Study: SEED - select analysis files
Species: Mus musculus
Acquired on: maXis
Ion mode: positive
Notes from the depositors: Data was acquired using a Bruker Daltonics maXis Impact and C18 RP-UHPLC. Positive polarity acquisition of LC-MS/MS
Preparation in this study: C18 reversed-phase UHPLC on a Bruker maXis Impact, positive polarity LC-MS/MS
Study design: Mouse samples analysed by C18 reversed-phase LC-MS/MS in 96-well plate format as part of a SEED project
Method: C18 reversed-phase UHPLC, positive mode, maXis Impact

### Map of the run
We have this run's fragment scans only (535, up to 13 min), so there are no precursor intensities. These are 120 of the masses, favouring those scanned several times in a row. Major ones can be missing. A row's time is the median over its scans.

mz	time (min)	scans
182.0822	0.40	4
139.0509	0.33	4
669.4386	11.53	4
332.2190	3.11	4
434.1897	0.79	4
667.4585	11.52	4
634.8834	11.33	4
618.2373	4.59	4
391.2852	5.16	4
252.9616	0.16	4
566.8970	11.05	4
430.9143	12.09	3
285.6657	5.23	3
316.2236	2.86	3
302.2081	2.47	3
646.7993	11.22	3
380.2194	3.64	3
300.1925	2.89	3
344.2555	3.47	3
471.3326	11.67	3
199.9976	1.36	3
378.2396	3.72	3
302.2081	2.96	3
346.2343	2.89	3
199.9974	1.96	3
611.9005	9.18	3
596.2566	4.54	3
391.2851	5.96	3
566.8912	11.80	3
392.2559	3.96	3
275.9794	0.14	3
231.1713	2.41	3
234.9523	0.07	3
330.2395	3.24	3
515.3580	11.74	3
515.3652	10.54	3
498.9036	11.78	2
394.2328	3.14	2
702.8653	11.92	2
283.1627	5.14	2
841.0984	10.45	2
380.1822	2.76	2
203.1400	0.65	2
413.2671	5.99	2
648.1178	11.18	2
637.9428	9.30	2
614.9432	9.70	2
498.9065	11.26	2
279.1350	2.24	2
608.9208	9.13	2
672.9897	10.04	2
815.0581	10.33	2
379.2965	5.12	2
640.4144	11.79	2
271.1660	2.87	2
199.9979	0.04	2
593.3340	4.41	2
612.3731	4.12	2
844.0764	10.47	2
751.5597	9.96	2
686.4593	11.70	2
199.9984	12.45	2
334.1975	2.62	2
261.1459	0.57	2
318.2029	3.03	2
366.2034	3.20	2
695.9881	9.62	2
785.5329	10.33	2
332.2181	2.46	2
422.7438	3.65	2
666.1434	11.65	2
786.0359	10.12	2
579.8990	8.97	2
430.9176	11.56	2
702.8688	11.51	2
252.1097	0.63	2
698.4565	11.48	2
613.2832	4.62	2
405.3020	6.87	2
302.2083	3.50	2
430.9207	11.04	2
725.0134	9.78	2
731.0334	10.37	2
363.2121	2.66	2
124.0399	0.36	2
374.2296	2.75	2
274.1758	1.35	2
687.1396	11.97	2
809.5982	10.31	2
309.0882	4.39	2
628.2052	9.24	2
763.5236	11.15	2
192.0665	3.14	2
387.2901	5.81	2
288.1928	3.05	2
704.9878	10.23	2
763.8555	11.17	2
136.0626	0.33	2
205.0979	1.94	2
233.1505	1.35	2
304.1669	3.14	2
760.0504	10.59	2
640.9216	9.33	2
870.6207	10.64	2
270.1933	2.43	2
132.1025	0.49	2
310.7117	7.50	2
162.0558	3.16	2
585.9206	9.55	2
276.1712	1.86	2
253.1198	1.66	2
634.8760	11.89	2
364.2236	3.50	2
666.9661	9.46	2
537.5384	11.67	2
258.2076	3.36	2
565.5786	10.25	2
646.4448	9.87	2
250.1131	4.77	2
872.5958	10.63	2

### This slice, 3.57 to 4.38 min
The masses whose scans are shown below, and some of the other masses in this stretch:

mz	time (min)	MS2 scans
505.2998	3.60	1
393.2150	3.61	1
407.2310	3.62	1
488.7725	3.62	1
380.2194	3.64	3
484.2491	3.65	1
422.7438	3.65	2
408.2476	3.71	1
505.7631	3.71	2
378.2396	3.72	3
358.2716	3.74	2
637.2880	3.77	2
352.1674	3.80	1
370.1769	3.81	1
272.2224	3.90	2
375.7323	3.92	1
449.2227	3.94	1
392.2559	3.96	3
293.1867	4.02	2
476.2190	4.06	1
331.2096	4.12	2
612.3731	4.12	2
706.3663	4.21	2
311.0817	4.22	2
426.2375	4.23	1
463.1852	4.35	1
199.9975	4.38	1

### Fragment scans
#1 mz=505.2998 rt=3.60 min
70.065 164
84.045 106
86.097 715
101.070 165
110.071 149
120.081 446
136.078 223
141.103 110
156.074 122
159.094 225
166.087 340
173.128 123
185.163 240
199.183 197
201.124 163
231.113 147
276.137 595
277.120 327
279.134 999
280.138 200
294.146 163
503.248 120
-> By mass alone: 136.078 C8H10NO+, 120.081 C8H10N+, 101.070 C4H9N2O+, 86.097 C5H12N+, 84.045 C4H6NO+, 70.065 C4H8N+. Possible markers: 136.078 (tyrosine immonium), 120.081 (phenylalanine immonium), 86.097 (leucine or isoleucine immonium). No formula scored well. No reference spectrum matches.

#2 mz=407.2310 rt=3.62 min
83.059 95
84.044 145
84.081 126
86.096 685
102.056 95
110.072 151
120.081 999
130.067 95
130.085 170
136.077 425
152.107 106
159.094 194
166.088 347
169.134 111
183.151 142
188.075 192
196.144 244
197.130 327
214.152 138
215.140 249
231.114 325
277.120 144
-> [M+H]+ of C20H30N4O5; a weak lead is Gln-Leu-Phe, CC(C)CC(NC(=O)C(N)CCC(N)=O)C(=O)NC(Cc1ccccc1)C(=O)O or something close to it. Likely class: Polypeptides.
Peak assignments: 84.044 = C4H6NO+; 84.081 = C5H10N+; 86.096 = C5H12N+; 102.056 = C4H8NO2+; 110.072 = C5H8N3+; 120.081 = C8H10N+; 130.067 = C9H8N+; 136.077 = C8H10NO+; 152.107 = C9H14NO+; 159.094 = C10H11N2+; 166.088 = C9H12NO2+; 169.134 = C9H17N2O+; 183.151 = C10H19N2O+; 196.144 = C10H18N3O+; 197.130 = C10H17N2O2+; 215.140 = C10H19N2O3+; 231.114 = C13H15N2O2+; 277.120 = C14H17N2O4+

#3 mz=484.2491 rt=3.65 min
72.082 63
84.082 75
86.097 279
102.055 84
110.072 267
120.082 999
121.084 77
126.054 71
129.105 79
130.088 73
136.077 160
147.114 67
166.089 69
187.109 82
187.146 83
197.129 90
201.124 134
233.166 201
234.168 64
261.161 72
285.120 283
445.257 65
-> By mass alone: 120.082 C8H10N+, 102.055 C4H8NO2+, 86.097 C5H12N+, 84.082 C5H10N+, 72.082 C4H10N+. Possible markers: 120.082 (phenylalanine immonium), 86.097 (leucine or isoleucine immonium). No formula scored well. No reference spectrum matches.

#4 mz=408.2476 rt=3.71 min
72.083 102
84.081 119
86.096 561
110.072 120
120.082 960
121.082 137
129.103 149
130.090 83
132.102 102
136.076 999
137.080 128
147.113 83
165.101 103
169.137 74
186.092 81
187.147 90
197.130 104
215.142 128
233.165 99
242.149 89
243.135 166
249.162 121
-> [M+H]+ of C21H33N3O5; a weak lead is Neurotensin 11-13, CCC(C)C(NC(=O)C(N)Cc1ccc(O)cc1)C(=O)NC(CC(C)C)C(=O)O or something close to it.
Peak assignments: 84.081 = C5H10N+; 86.096 = C5H12N+; 110.072 = C5H8N3+; 120.082 = C8H10N+; 129.103 = C6H13N2O+; 132.102 = C6H14NO2+; 136.076 = C8H10NO+; 147.113 = C6H15N2O2+; 186.092 = C12H12NO+; 197.130 = C10H17N2O2+; 233.165 = C14H21N2O+; 242.149 = C11H20N3O3+; 243.135 = C11H19N2O4+; 249.162 = C14H21N2O2+

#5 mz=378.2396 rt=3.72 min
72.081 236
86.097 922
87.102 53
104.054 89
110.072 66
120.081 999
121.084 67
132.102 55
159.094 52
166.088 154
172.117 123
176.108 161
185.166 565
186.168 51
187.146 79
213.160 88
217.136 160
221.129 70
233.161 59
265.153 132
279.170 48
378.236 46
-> C20H32N3O4+; most likely C20H31N3O4 as [M+H]+. No structure assigned. Likely class: Polypeptides.
Chance of each structure for C20H31N3O4 [M+H]+: Val-Leu-Phe, CC(C)CC(NC(=O)C(N)C(C)C)C(=O)NC(Cc1ccccc1)C(=O)O (0.19); Val-Ile-Phe, CCC(C)C(NC(=O)C(N)C(C)C)C(=O)NC(Cc1ccccc1)C(=O)O (0.08); none of these (0.73)
Peak assignments: 72.081 = C4H10N+; 86.097 = C5H12N+; 110.072 = C5H8N3+; 120.081 = C8H10N+; 132.102 = C6H14NO2+; 166.088 = C9H12NO2+; 176.108 = C11H14NO+; 185.166 = C10H21N2O+; 187.146 = C9H19N2O2+; 213.160 = C11H21N2O2+; 217.136 = C13H17N2O+; 221.129 = C12H17N2O2+; 279.170 = C15H23N2O3+; 378.236 = C20H32N3O4+ precursor

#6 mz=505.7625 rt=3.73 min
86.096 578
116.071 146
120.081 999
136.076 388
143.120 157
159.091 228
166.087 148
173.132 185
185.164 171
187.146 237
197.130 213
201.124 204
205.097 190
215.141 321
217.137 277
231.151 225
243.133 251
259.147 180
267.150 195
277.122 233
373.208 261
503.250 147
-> By mass alone: 120.081 C8H10N+, 116.071 C5H10NO2+, 86.096 C5H12N+. Possible markers: 120.081 (phenylalanine immonium), 86.096 (leucine or isoleucine immonium). No formula scored well. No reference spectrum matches.

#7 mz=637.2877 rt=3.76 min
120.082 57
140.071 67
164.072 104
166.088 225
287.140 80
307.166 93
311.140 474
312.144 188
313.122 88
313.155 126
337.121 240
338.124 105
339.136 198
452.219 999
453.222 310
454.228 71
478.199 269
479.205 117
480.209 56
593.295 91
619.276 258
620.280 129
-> C33H41N4O9+; most likely C33H40N4O9 as [M+H]+. No structure assigned.
Chance of each structure for C33H40N4O9 [M+H]+: CC1=C(CCC(=O)O)C(=Cc2[nH]c(CC3NC(=O)C(C(O)CO)=C3C)c(C)c2CCC(=O)O)N=C1C=C1NC(=O)C(C)=C1CCO (in silico) (0.06); Cc1c(C=O)[nH]c(Cc2[nH]c3c(c2C)C(=O)C(C(=O)O)C3c2[nH]c(CC3NC(=O)C(CO)C3C)c(C)c2CCC(=O)O)c1CCO (in silico) (0.04); none of these (0.90)
Peak assignments: 120.082 = C8H10N+; 140.071 = C7H10NO2+; 164.072 = C9H10NO2+; 166.088 = C9H12NO2+; 287.140 = C16H19N2O3+; 307.166 = C16H23N2O4+; 311.140 = C18H19N2O3+; 337.121 = C19H17N2O4+; 339.136 = C19H19N2O4+; 452.219 = C25H30N3O5+; 593.295 = C32H41N4O7+; 619.276 = C33H39N4O8+

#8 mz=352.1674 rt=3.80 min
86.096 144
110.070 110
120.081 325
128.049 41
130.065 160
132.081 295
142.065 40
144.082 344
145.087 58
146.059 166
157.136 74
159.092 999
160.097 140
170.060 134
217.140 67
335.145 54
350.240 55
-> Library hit: Trp-Phe; C20H21N3O3; [M+H]+; NC(Cc1c[nH]c2ccccc12)C(=O)NC(Cc1ccccc1)C(=O)O. Belongs to Carboxylic acids and derivatives.
Peak assignments: 120.081 = C8H10N+ phenylalanine immonium; 130.065 = C9H8N+ indolylmethyl (quinolinium); 132.081 = C9H10N+; 142.065 = C10H8N+; 144.082 = C10H10N+; 159.092 = C10H11N2+ tryptophan immonium; 170.060 = C11H8NO+

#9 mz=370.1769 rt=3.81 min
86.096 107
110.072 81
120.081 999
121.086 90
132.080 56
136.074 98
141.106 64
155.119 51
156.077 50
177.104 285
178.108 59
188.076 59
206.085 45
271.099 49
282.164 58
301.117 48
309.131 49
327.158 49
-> Tentative composition C20H24N3O4+.
Chance of each structure for C20H23N3O4 [M+H]+: Gly-Phe-Phe, NCC(=O)NC(Cc1ccccc1)C(=O)NC(Cc1ccccc1)C(=O)O (0.17); Phe-Phe-Gly, NC(Cc1ccccc1)C(=O)NC(Cc1ccccc1)C(=O)NCC(=O)O (0.04); none of these (0.79)
Peak assignments: 86.096 = C5H12N+; 110.072 = C5H8N3+; 120.081 = C8H10N+; 132.080 = C9H10N+; 155.119 = C8H15N2O+; 156.077 = C6H10N3O2+; 177.104 = C10H13N2O+; 271.099 = C16H15O4+

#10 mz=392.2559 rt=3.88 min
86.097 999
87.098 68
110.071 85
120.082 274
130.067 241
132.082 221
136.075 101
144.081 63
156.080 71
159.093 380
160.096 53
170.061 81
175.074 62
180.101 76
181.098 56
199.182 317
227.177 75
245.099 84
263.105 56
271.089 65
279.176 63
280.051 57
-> C21H34N3O4+; most likely C21H33N3O4 as [M+H]+. No structure assigned. Likely class: Polypeptides.
Peak assignments: 86.097 = C5H12N+; 110.071 = C5H8N3+; 120.082 = C8H10N+; 130.067 = C9H8N+; 132.082 = C9H10N+; 136.075 = C8H10NO+; 144.081 = C10H10N+; 159.093 = C10H11N2+; 170.061 = C11H8NO+; 181.098 = C9H13N2O2+; 199.182 = C11H23N2O+; 227.177 = C12H23N2O2+; 263.105 = C13H15N2O4+; 279.176 = C20H23O+

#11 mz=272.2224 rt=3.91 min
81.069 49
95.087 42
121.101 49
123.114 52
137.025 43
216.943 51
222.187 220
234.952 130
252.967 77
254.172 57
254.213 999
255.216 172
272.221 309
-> [M+H]+ of C15H29NO3; best candidate, uncertain: COC(=O)CCCCCCCC1CCC(O)C(C)N1.
Chance of each structure for C15H29NO3 [M+H]+: COC(=O)CCCCCCCC1CCC(O)C(C)N1 (0.53); none of these (0.47)
Peak assignments: 81.069 = C6H9+; 95.087 = C7H11+; 121.101 = C9H13+; 222.187 = C14H24NO+; 254.213 = C15H28NO2+; 272.221 = C15H30NO3+ precursor

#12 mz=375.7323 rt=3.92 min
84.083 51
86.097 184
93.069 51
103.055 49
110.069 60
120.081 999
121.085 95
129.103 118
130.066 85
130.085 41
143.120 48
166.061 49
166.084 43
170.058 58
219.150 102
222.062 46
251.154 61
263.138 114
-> By mass alone: 130.066 C9H8N+, 120.081 C8H10N+, 86.097 C5H12N+. Possible markers: 120.081 (phenylalanine immonium), 86.097 (leucine or isoleucine immonium). No formula scored well. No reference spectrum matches.

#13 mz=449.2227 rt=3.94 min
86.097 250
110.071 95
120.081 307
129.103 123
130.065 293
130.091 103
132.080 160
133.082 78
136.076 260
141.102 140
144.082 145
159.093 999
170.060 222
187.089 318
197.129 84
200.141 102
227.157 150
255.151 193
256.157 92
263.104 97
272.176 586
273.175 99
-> C22H33N4O4S+; most likely C22H32N4O4S as [M+H]+. No structure assigned.
Chance of each structure for C22H32N4O4S [M+H]+: CSCCC(NC(=O)C(CC(C)C)NC(=O)C(N)Cc1c[nH]c2ccccc12)C(=O)O (0.15); CCC(C)C(NC(=O)C(N)Cc1c[nH]c2ccccc12)C(=O)NC(CCSC)C(=O)O (0.14); none of these (0.71)
Peak assignments: 86.097 = C5H12N+; 110.071 = C5H8N3+; 120.081 = C8H10N+; 129.103 = C6H13N2O+; 130.065 = C9H8N+; 132.080 = C9H10N+; 136.076 = C8H10NO+; 141.102 = C7H13N2O+; 144.082 = C10H10N+; 159.093 = C10H11N2+; 187.089 = C8H15N2OS+; 197.129 = C10H17N2O2+; 200.141 = C9H18N3O2+; 263.104 = C13H15N2O4+; 272.176 = C16H22N3O+; 273.175 = C12H25N4OS+

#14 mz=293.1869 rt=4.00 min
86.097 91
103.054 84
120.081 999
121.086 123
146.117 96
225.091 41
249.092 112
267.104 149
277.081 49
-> C16H25N2O3+; most likely C16H24N2O3 as [M+H]+. No structure assigned. Likely class: Carboxylic acids and derivatives.
Chance of each structure for C16H24N2O3 [M+H]+: COC(=O)C(CC(C)C)NC(=O)C(N)Cc1ccccc1 (0.11); COC(=O)C(Cc1ccccc1)NC(=O)C(N)CC(C)C (0.05); none of these (0.84)
Peak assignments: 86.097 = C5H12N+; 103.054 = C8H7+; 120.081 = C8H10N+; 146.117 = C7H16NO2+

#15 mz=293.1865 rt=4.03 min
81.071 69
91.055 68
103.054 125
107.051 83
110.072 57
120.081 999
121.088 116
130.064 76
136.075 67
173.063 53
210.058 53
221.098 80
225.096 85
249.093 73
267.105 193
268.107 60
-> C16H25N2O3+; most likely C16H24N2O3 as [M+H]+. No structure assigned. Likely class: Carboxylic acids and derivatives.
Chance of each structure for C16H24N2O3 [M+H]+: COC(=O)C(CC(C)C)NC(=O)C(N)Cc1ccccc1 (0.11); COC(=O)C(Cc1ccccc1)NC(=O)C(N)CC(C)C (0.05); none of these (0.84)
Peak assignments: 81.071 = C6H9+; 91.055 = C7H7+; 103.054 = C8H7+; 120.081 = C8H10N+; 136.075 = C8H10NO+

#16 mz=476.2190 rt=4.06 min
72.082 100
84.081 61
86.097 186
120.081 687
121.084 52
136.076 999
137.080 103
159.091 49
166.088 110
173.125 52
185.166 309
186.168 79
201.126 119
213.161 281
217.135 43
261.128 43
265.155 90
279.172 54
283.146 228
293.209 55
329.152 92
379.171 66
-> C27H30N3O5+; most likely C27H29N3O5 as [M+H]+. No structure assigned.
Chance of each structure for C27H29N3O5 [M+H]+: Phe-Tyr-Phe, NC(Cc1ccccc1)C(=O)NC(Cc1ccc(O)cc1)C(=O)NC(Cc1ccccc1)C(=O)O (0.47); Phe-Phe-Tyr, NC(Cc1ccccc1)C(=O)NC(Cc1ccccc1)C(=O)NC(Cc1ccc(O)cc1)C(=O)O (0.10); Tyr-Phe-Phe, NC(Cc1ccc(O)cc1)C(=O)NC(Cc1ccccc1)C(=O)NC(Cc1ccccc1)C(=O)O (0.09); none of these (0.34)
Peak assignments: 72.082 = C4H10N+; 84.081 = C5H10N+; 86.097 = C5H12N+; 120.081 = C8H10N+; 136.076 = C8H10NO+; 159.091 = C10H11N2+; 185.166 = C10H21N2O+; 201.126 = C9H17N2O3+; 213.161 = C11H21N2O2+; 217.135 = C13H17N2O+; 261.128 = C19H17O+; 265.155 = C14H21N2O3+; 279.172 = C15H23N2O3+; 283.146 = C17H19N2O2+; 329.152 = C18H21N2O4+

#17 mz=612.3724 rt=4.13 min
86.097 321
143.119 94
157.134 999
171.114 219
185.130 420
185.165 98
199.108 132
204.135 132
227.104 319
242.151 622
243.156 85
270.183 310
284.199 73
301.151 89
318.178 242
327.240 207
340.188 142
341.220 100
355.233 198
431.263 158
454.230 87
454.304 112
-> By mass alone: 86.097 C5H12N+. Possible markers: 86.097 (leucine or isoleucine immonium). No formula scored well. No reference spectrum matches.

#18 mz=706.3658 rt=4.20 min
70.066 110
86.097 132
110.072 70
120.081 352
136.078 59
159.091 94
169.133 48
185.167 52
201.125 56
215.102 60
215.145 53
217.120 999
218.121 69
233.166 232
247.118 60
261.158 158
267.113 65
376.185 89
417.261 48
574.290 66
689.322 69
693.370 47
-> By mass alone: 86.097 C5H12N+, 70.066 C4H8N+. No formula scored well. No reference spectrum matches.

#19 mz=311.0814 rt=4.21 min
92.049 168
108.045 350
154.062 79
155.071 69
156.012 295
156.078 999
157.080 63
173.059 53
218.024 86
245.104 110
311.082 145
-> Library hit: Sulfadimethoxine; C12H14N4O4S; [M+H]+; COc1cc(NS(=O)(=O)c2ccc(N)cc2)nc(OC)n1. Could also be Sulfadoxine (COc1ncnc(NS(=O)(=O)c2ccc(N)cc2)c1OC). Belongs to Benzene and substituted derivatives.
Peak assignments: 92.049 = C6H6N+; 108.045 = C6H6NO+; 154.062 = C6H8N3O2+; 155.071 = C8H11O3+; 156.012 = C6H6NO2S+; 156.078 = C6H10N3O2+; 218.024 = C6H8N3O4S+; 245.104 = C12H13N4O2+; 311.082 = C12H15N4O4S+ precursor

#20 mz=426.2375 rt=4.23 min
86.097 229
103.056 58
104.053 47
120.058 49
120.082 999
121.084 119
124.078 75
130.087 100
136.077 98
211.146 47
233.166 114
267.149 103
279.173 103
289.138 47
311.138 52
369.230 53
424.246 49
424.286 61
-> C24H32N3O4+; most likely C24H31N3O4 as [M+H]+. No structure assigned. Likely class: Polypeptides.
Chance of each structure for C24H31N3O4 [M+H]+: Phe-Leu-Phe, CC(C)CC(NC(=O)C(N)Cc1ccccc1)C(=O)NC(Cc1ccccc1)C(=O)O (0.25); Leu-Phe-Phe, CC(C)CC(N)C(=O)NC(Cc1ccccc1)C(=O)NC(Cc1ccccc1)C(=O)O (0.17); Phe-Ile-Phe, CCC(C)C(NC(=O)C(N)Cc1ccccc1)C(=O)NC(Cc1ccccc1)C(=O)O (0.06); Phe-Phe-Leu, CC(C)CC(NC(=O)C(Cc1ccccc1)NC(=O)C(N)Cc1ccccc1)C(=O)O (0.05); none of these (0.47)
Peak assignments: 86.097 = C5H12N+; 103.056 = C8H7+; 120.082 = C8H10N+; 130.087 = C6H12NO2+; 136.077 = C8H10NO+; 211.146 = C11H19N2O2+; 233.166 = C14H21N2O+; 267.149 = C17H19N2O+; 279.173 = C15H23N2O3+; 311.138 = C18H19N2O3+

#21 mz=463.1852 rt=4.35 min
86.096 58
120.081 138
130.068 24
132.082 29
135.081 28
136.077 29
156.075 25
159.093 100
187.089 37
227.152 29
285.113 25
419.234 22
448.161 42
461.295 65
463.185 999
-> Likely Diferuloyl putrescine, COc1cc(C=CC(=O)NCCCCNC(=O)C=Cc2ccc(O)c(OC)c2)ccc1O (C24H28N2O6, [M+Na]+). Likely class: Cinnamic acids and derivatives. This ion alone may not settle the call.
Peak assignments: 86.096 = C5H12N+; 120.081 = C8H10N+; 132.082 = C9H10N+; 135.081 = C9H11O+; 136.077 = C8H10NO+; 159.093 = C10H11N2+; 187.089 = C11H11N2O+; 227.152 = C13H20N2Na+; 463.185 = C24H28N2NaO6+ precursor

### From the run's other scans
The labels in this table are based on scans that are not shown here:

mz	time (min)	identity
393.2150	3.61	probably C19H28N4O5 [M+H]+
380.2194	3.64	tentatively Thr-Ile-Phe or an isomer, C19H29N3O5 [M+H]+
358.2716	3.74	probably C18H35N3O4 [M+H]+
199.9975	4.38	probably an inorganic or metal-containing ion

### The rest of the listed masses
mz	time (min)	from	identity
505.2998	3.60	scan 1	no label
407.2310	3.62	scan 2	tentatively Gln-Leu-Phe or an isomer, C20H30N4O5 [M+H]+
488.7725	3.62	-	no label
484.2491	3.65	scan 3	no label
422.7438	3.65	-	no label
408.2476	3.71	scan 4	tentatively Neurotensin 11-13 or an isomer, C21H33N3O5 [M+H]+
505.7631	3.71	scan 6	no label
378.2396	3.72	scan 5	probably C20H31N3O4 [M+H]+
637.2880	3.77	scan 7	probably C33H40N4O9 [M+H]+
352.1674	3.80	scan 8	putatively Trp-Phe, C20H21N3O3 [M+H]+
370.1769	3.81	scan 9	tentatively C20H24N3O4+
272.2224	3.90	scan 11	tentatively COC(=O)CCCCCCCC1CCC(O)C(C)N1, C15H29NO3 [M+H]+
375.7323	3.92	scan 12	no label
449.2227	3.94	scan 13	probably C22H32N4O4S [M+H]+
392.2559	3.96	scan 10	probably C21H33N3O4 [M+H]+
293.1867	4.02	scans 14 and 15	probably C16H24N2O3 [M+H]+
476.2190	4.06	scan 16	probably C27H29N3O5 [M+H]+
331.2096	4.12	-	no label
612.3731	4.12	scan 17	no label
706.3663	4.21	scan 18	no label
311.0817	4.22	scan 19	putatively Sulfadimethoxine or an isomer, C12H14N4O4S [M+H]+, often an added standard
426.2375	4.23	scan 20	probably C24H31N3O4 [M+H]+
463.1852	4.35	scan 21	likely Diferuloyl putrescine, C24H28N2O6 [M+Na]+